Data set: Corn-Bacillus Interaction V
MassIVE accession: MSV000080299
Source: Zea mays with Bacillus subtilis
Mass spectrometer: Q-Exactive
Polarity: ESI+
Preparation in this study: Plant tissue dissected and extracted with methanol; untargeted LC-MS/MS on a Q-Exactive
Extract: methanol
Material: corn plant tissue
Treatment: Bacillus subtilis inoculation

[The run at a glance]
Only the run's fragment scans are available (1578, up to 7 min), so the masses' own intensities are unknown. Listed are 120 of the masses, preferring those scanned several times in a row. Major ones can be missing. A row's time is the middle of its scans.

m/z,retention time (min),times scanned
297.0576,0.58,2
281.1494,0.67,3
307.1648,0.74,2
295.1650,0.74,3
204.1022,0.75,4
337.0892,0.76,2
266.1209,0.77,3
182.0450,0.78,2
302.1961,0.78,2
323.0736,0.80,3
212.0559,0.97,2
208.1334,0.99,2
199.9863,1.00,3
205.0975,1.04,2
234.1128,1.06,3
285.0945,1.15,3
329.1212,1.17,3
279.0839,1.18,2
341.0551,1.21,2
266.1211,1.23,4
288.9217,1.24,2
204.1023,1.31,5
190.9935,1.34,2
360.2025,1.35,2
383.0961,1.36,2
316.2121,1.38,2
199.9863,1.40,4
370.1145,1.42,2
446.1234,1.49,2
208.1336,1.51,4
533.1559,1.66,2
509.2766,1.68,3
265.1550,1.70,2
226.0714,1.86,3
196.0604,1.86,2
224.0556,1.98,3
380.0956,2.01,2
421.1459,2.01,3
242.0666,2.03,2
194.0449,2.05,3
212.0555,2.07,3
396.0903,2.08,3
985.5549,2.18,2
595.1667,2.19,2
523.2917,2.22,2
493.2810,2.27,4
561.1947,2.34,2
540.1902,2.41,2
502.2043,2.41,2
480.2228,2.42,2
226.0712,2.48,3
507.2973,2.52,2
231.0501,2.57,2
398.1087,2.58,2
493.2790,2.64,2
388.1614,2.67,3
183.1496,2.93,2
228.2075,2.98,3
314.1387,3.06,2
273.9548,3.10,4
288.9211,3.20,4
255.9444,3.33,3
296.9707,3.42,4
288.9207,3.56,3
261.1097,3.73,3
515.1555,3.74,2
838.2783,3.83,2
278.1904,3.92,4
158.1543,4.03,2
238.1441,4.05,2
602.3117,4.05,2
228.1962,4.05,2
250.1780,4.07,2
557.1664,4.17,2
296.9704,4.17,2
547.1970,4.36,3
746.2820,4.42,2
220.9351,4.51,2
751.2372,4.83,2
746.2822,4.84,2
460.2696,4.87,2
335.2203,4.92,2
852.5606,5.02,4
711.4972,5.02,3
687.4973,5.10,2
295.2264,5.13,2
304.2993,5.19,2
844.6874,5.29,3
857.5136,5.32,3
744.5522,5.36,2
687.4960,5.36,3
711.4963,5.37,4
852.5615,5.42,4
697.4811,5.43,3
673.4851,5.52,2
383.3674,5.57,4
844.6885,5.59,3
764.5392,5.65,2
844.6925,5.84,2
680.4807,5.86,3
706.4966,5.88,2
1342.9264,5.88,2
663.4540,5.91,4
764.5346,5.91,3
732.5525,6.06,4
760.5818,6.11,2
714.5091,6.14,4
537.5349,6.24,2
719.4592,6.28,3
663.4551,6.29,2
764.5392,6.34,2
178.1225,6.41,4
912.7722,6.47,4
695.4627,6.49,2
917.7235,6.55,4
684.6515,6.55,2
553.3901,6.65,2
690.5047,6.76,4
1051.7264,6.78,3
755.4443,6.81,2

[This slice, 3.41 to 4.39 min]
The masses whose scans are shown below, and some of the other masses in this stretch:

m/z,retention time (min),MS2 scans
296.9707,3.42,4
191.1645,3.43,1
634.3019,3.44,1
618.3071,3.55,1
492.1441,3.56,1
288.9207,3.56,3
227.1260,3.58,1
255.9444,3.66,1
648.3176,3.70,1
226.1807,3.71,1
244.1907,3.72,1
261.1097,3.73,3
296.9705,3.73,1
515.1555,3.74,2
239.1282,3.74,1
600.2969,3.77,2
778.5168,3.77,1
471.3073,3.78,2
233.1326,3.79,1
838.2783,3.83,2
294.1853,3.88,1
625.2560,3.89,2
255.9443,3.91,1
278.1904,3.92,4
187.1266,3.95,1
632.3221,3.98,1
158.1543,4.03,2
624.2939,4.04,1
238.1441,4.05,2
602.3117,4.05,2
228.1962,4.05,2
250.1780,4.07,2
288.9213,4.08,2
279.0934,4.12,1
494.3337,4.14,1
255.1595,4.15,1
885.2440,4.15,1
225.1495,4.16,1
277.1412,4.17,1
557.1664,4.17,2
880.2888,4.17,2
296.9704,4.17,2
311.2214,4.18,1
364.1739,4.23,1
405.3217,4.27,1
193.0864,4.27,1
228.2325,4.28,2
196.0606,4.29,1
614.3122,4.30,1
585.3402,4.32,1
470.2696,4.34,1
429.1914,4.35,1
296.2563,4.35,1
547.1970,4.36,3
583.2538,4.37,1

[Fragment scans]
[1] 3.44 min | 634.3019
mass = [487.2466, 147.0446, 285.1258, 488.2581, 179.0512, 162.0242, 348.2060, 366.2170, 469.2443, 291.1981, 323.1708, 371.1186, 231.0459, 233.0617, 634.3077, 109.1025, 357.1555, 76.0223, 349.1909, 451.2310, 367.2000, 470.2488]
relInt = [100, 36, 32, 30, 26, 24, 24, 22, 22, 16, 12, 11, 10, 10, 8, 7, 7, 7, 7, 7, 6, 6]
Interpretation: Likely formula C28H47N3O11S ([M+H]+, ion C28H48N3O11S+). A better scan would help confirm this.
Fragment ions:
  76.0223 C2H6NS+
  147.0446 C9H7O2+
  162.0242 C8H6N2S+•
  179.0512 C8H9N3S+•
  231.0459 C4H11N2O9+
  233.0617 C4H13N2O9+
  285.1258 C13H21N2O3S+
  291.1981 C15H31O3S+
  323.1708 C14H27O8+
  348.2060 C22H26N3O+
  357.1555 C17H25O8+
  634.3077 C28H48N3O11S+ (precursor)
Candidates for C28H47N3O11S [M+H]+, with the chance of each:
  CCCCCC(O)C=CC1C(SCC(NC(=O)CCC(N)C(=O)O)C(=O)NCC(=O)O)CC(O)C1CC(O)CCC(=O)O (in silico) (0.11)
  none of these (0.89)

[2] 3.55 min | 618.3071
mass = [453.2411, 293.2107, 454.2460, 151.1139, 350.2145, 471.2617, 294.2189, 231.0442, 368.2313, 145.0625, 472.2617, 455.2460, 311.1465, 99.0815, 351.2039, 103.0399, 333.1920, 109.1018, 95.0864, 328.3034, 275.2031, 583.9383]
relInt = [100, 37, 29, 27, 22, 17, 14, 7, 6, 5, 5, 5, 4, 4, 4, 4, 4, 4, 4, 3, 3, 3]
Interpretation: Ion formula probably C28H48N3O10S+.
Fragment ions:
  293.2107 C18H29O3+
  350.2145 C20H32NO2S+
  471.2617 C21H43O9S+
  472.2617 C26H38N3O3S+
Candidates for C28H47N3O10S [M+H]+, with the chance of each:
  CCCCCC(O)C(C=CC(=O)CCCCCCCC(=O)O)SCC(NC(=O)CCC(N)C(=O)O)C(=O)NCC(=O)O (in silico) (0.13)
  none of these (0.87)

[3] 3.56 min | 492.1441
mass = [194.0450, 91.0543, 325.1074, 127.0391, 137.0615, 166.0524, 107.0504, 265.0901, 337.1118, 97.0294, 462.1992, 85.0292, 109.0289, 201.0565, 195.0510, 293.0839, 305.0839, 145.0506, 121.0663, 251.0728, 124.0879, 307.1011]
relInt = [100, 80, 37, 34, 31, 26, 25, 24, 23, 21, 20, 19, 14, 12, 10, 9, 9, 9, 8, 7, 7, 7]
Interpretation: Ion formula probably C22H24ClFN5O5+.
Fragment ions:
  85.0292 C4H5O2+
  91.0543 C7H7+
  107.0504 C4H8FO2+
  121.0663 C5H10FO2+
  137.0615 C5H10FO3+
  145.0506 C7H5N4+
  166.0524 C6H5FN5+
  265.0901 C14H15ClFN2+

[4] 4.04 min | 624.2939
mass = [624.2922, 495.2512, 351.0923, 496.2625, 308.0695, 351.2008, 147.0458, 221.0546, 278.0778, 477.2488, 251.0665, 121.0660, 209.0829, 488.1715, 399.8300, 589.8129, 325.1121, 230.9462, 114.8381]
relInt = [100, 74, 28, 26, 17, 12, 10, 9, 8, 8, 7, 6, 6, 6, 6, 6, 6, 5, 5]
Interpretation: Ion formula probably C28H47N3NaO9S+. Likely class: Carboxylic acids and derivatives. A better scan would help confirm this.
Fragment ions:
  351.0923 C14H18NNaO8+•
  488.1715 C20H30N3O9S+
  495.2512 C23H40N2NaO6S+
  624.2922 C28H47N3NaO9S+ (precursor)

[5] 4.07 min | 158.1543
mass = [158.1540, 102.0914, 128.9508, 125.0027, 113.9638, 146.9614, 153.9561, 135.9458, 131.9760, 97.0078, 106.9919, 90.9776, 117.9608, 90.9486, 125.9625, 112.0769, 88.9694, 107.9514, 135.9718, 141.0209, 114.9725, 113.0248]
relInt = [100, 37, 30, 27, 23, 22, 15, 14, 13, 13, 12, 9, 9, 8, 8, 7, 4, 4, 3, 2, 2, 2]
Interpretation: Ion formula probably C9H20NO+. Much of the strong signal is not assigned to this ion.

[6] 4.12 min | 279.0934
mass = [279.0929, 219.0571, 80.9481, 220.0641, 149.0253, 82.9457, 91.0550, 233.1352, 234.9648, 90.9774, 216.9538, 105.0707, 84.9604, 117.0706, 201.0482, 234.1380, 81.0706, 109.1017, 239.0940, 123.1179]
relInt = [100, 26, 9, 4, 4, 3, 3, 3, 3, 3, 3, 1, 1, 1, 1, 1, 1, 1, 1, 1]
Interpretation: Ion formula probably C18H16OP+.

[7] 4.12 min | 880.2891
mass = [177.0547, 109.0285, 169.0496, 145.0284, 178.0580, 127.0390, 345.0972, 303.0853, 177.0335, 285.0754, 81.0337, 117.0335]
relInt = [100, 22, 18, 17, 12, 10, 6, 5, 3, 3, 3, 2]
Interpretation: Tentatively COc1cc(C=CC(=O)OCC2OC(COC(C)=O)(OC3OC(COC(C)=O)C(O)C(OC(C)=O)C3OC(C)=O)C(OC(=O)C=Cc3ccc(O)c(OC)c3)C2O)ccc1O or a related isomer (C40H46O21, [M+NH4]+). Likely class: Carboxylic acids and derivatives.
Fragment ions:
  109.0285 C6H5O2+
  127.0390 C6H7O3+
  145.0284 C9H5O2+
  169.0496 C8H9O4+
  177.0547 C10H9O3+
  303.0853 C16H15O6+
  345.0972 C18H17O7+

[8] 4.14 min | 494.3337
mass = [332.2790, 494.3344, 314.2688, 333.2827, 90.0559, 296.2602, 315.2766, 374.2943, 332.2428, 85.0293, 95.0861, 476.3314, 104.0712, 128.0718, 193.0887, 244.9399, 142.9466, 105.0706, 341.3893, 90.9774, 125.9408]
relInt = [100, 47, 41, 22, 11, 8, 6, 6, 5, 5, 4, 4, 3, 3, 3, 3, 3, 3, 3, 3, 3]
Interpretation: Likely formula C24H47NO9 ([M+H]+, ion C24H48NO9+).
Fragment ions:
  85.0293 C4H5O2+
  90.0559 C3H8NO2+
  95.0861 C7H11+
  314.2688 C18H36NO3+
  332.2428 C17H34NO5+
  332.2790 C18H38NO4+
  494.3344 C24H48NO9+ (precursor)

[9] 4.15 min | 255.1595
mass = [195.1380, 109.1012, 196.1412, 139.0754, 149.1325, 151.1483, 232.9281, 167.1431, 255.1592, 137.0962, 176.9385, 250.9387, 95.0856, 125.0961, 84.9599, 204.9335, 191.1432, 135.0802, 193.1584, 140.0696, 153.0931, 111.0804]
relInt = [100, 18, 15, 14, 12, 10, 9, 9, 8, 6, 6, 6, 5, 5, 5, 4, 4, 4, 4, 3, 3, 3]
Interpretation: Likely formula C14H22O4 ([M+H]+, ion C14H23O4+).
Fragment ions:
  95.0856 C7H11+
  109.1012 C8H13+
  125.0961 C8H13O+
  135.0802 C9H11O+
  137.0962 C9H13O+
  139.0754 C8H11O2+
  149.1325 C11H17+
  151.1483 C11H19+
  167.1431 C11H19O+ loss of C3H4O3
  191.1432 C13H19O+ loss of CH2O2 + H2O
  195.1380 C12H19O2+ loss of C2H4O2
  255.1592 C14H23O4+ (precursor)

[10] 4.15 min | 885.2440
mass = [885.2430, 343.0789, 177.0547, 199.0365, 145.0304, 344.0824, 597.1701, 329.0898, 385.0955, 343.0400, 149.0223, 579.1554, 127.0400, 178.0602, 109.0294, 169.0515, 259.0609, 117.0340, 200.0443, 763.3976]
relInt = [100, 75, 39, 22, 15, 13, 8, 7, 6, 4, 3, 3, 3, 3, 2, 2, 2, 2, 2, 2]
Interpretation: Elutes with scan 7, and the two masses fit one molecule, C40H46O21, as [M+NH4]+ there and [M+Na]+ here. Tentatively COc1cc(C=CC(=O)OCC2OC(COC(C)=O)(OC3OC(COC(C)=O)C(O)C(OC(C)=O)C3OC(C)=O)C(OC(=O)C=Cc3ccc(O)c(OC)c3)C2O)ccc1O or a related isomer (C40H46O21, [M+Na]+).
Fragment ions:
  177.0547 C10H9O3+
  199.0365 C10H8NaO3+
  343.0789 C16H16NaO7+
  385.0955 C11H22NaO13+
  597.1701 C32H30NaO10+
  885.2430 C40H46NaO21+ (precursor)

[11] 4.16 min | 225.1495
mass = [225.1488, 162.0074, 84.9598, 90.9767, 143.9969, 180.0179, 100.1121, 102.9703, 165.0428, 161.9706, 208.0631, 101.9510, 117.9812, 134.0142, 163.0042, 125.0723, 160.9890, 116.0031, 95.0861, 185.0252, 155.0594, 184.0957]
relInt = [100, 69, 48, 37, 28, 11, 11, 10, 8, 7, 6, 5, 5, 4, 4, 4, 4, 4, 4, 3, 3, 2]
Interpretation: Ion formula probably C13H21O3+. A better scan would help confirm this. Much of the strong signal is not assigned to this ion.

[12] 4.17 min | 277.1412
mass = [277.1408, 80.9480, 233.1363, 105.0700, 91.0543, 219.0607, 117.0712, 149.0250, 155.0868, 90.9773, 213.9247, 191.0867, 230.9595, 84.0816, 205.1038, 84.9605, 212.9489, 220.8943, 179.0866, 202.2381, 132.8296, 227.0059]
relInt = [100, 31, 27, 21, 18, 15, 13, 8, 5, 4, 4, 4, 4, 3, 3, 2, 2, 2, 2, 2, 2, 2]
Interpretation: Appears at about the same time as scan 9, and the two masses fit one molecule, C14H22O4, as [M+H]+ there and [M+Na]+ here. Without that clue: Small ions: 105.0700 C8H9+, 91.0543 C7H7+, 84.0816 C5H10N+. No confident formula. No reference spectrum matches.

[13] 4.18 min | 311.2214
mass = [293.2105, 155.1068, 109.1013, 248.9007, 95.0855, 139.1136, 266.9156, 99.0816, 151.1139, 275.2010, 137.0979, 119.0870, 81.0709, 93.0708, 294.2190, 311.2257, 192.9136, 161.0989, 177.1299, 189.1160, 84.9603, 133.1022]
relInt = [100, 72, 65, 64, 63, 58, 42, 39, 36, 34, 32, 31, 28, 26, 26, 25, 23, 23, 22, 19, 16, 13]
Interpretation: The ion is C18H31O4+. A better scan would help confirm this.

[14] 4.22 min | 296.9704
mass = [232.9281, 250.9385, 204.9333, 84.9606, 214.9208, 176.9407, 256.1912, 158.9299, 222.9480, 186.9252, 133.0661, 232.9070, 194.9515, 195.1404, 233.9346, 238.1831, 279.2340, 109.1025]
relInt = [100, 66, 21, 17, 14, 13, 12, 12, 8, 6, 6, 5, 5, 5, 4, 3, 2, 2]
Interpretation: Reads as inorganic or metal-containing ion.

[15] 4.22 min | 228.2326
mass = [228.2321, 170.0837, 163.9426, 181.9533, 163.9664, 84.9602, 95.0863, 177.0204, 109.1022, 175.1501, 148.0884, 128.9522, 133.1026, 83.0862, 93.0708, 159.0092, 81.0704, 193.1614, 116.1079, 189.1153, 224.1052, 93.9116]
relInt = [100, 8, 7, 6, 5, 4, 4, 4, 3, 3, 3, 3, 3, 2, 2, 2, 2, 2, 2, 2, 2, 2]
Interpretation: The ion is C14H30NO+. A better scan would help confirm this.

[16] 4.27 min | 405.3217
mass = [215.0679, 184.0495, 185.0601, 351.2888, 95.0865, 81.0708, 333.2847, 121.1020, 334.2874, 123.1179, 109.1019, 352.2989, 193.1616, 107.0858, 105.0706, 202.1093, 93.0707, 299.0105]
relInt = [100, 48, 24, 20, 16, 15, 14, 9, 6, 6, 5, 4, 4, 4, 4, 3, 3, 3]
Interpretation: The ion is C22H45O6+. A better scan would help confirm this. Much of the strong signal is not assigned to this ion.

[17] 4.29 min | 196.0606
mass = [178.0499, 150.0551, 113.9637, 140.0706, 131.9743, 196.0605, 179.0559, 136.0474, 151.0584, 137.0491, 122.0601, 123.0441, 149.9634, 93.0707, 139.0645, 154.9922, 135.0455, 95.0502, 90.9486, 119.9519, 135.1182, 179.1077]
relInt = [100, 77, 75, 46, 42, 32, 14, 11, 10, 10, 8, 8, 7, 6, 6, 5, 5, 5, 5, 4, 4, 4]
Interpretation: Ion formula probably C9H10NO4+. This spectrum alone may not be enough to confirm it.
Fragment ions:
  93.0707 C7H9+
  122.0601 C7H8NO+ loss of C2H2O3
  123.0441 C7H7O2+ loss of C2H3NO2
  140.0706 C7H10NO2+ loss of C2O2
  150.0551 C8H8NO2+ loss of CH2O2
  178.0499 C9H8NO3+ loss of H2O
  196.0605 C9H10NO4+ (precursor)
Candidates for C9H9NO4 [M+H]+, with the chance of each:
  2-Hydroxy-7-methoxy-2H-1,4-benzoxazin-3(4H)-one, COc1ccc2c(c1)OC(O)C(=O)N2 (0.26)
  none of these (0.74)

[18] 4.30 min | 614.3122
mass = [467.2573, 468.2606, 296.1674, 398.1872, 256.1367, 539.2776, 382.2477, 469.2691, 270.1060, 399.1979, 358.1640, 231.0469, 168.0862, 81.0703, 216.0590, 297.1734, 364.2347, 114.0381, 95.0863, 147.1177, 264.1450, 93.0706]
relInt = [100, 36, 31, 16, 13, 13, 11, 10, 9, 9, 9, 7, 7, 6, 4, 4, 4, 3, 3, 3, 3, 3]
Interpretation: Likely formula C29H47N3O9S ([M+H]+, ion C29H48N3O9S+). Likely class: Carboxylic acids and derivatives. Another ion of the same compound would help confirm this.
Fragment ions:
  81.0703 C6H9+
  168.0862 C5H14NO5+
  216.0590 C11H10N3S+
  256.1367 C13H22NO2S+
  270.1060 C15H16N3S+
  296.1674 C16H26NO2S+
  382.2477 C23H32N3O2+
  398.1872 C19H30N2O5S+•
  467.2573 C24H39N2O5S+
  469.2691 C27H37N2O5+
  539.2776 C27H43N2O7S+ loss of C2H5NO2

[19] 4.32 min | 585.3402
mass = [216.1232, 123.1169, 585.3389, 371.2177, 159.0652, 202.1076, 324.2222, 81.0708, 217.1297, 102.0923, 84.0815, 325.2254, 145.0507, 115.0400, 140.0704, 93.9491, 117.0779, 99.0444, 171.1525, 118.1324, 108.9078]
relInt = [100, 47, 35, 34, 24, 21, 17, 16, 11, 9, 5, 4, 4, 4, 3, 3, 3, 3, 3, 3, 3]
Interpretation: Ion formula probably C29H49N2O10+.
Fragment ions:
  81.0708 C6H9+
  84.0815 C5H10N+
  102.0923 C5H12NO+
  123.1169 C9H15+
  159.0652 C7H11O4+
  202.1076 C9H16NO4+
  216.1232 C10H18NO4+
  371.2177 C18H31N2O6+
  585.3389 C29H49N2O10+ (precursor)

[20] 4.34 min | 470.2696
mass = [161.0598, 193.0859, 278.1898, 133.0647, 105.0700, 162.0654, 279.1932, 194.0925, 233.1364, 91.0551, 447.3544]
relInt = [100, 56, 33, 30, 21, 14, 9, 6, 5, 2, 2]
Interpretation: Small ions: 105.0700 C8H9+. Candidate ion formulas, none certain: C23H40N3O5S+ 0.10. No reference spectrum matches.

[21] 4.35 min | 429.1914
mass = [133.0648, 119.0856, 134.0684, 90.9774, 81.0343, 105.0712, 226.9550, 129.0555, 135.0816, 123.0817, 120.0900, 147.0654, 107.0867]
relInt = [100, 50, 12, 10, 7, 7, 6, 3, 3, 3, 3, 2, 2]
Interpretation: Ion formula probably C24H29O7+. Another ion of the same compound would help confirm this.
Fragment ions:
  81.0343 C5H5O+
  119.0856 C9H11+
  133.0648 C9H9O+

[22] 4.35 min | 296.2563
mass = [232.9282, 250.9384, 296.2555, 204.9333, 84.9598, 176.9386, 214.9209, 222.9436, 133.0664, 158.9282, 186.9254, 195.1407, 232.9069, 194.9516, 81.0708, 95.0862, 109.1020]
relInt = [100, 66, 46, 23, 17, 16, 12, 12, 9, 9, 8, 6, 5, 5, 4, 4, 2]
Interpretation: Reads as inorganic or metal-containing ion.

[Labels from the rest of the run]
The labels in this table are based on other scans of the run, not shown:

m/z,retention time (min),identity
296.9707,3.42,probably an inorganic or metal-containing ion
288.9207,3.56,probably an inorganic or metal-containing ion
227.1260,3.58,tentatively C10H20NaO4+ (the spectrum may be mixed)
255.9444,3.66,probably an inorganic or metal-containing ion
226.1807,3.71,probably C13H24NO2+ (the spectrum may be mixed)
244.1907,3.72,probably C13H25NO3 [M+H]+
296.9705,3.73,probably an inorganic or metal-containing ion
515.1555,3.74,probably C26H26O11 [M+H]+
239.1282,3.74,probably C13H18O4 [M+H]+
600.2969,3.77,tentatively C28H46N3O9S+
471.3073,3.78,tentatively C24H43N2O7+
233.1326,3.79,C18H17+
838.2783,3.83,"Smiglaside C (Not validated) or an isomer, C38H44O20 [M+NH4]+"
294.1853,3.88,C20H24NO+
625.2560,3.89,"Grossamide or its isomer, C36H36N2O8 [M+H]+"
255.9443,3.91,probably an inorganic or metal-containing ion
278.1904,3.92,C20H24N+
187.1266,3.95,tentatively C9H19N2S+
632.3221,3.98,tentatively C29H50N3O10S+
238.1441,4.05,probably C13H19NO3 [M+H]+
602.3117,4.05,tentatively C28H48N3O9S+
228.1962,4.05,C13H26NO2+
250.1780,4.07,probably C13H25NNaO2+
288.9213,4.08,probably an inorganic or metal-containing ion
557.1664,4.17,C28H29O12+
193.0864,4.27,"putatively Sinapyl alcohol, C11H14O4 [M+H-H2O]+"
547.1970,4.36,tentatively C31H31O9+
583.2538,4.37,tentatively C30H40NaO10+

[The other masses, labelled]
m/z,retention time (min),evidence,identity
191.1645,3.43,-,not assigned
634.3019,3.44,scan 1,probably C28H47N3O11S [M+H]+
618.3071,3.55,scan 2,tentatively C28H48N3O10S+
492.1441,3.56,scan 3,tentatively C22H24ClFN5O5+
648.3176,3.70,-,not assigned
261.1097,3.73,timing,probably [M+Na]+ of the molecule that gives 239.1282 (C13H18O4)
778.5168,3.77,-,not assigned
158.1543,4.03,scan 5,tentatively C9H20NO+ (the spectrum may be mixed)
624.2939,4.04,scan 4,tentatively C28H47N3NaO9S+
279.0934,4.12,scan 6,tentatively C18H16OP+
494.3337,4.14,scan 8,probably C24H47NO9 [M+H]+
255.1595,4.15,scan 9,probably C14H22O4 [M+H]+
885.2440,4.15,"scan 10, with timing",probably [M+Na]+ of the molecule that gives 880.2888 (C40H46O21)
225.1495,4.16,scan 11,tentatively C13H21O3+ (the spectrum may be mixed)
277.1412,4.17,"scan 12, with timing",probably [M+Na]+ of the molecule that gives 255.1595 (C14H22O4)
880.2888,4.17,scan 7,"tentatively COc1cc(C=CC(=O)OCC2OC(COC(C)=O)(OC3OC(COC(C)=O)C(O)C(OC(C)=O)C3OC(C)=O)C(OC(=O)C=Cc3ccc(O)c(OC)c3)C2O)ccc1O or an isomer, C40H46O21 [M+NH4]+"
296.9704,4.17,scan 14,probably an inorganic or metal-containing ion
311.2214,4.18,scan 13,probably C18H31O4+
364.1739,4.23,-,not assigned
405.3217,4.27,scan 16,probably C22H45O6+ (the spectrum may be mixed)
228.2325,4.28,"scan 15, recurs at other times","probably C14H30NO+ (perhaps background, or a peak's tail)"
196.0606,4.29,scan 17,tentatively C9H10NO4+
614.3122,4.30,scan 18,probably C29H47N3O9S [M+H]+
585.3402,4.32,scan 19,tentatively C29H49N2O10+
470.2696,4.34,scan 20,not assigned
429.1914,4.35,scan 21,tentatively C24H29O7+
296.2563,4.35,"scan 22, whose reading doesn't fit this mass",not assigned

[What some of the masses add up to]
- At 3.74 min, 2 masses probably come from one molecule, C13H18O4: 239.1282 [M+H]+ and 261.1097 [M+Na]+.
- At 4.15 min, 2 masses probably come from one molecule, C14H22O4: 255.1595 [M+H]+ and 277.1412 [M+Na]+.
- At 4.17 min, 2 masses probably come from one molecule, tentatively COc1cc(C=CC(=O)OCC2OC(COC(C)=O)(OC3OC(COC(C)=O)C(O)C(OC(C)=O)C3OC(C)=O)C(OC(=O)C=Cc3ccc(O)c(OC)c3)C2O)ccc1O or an isomer (C40H46O21): 880.2888 [M+NH4]+ and 885.2440 [M+Na]+.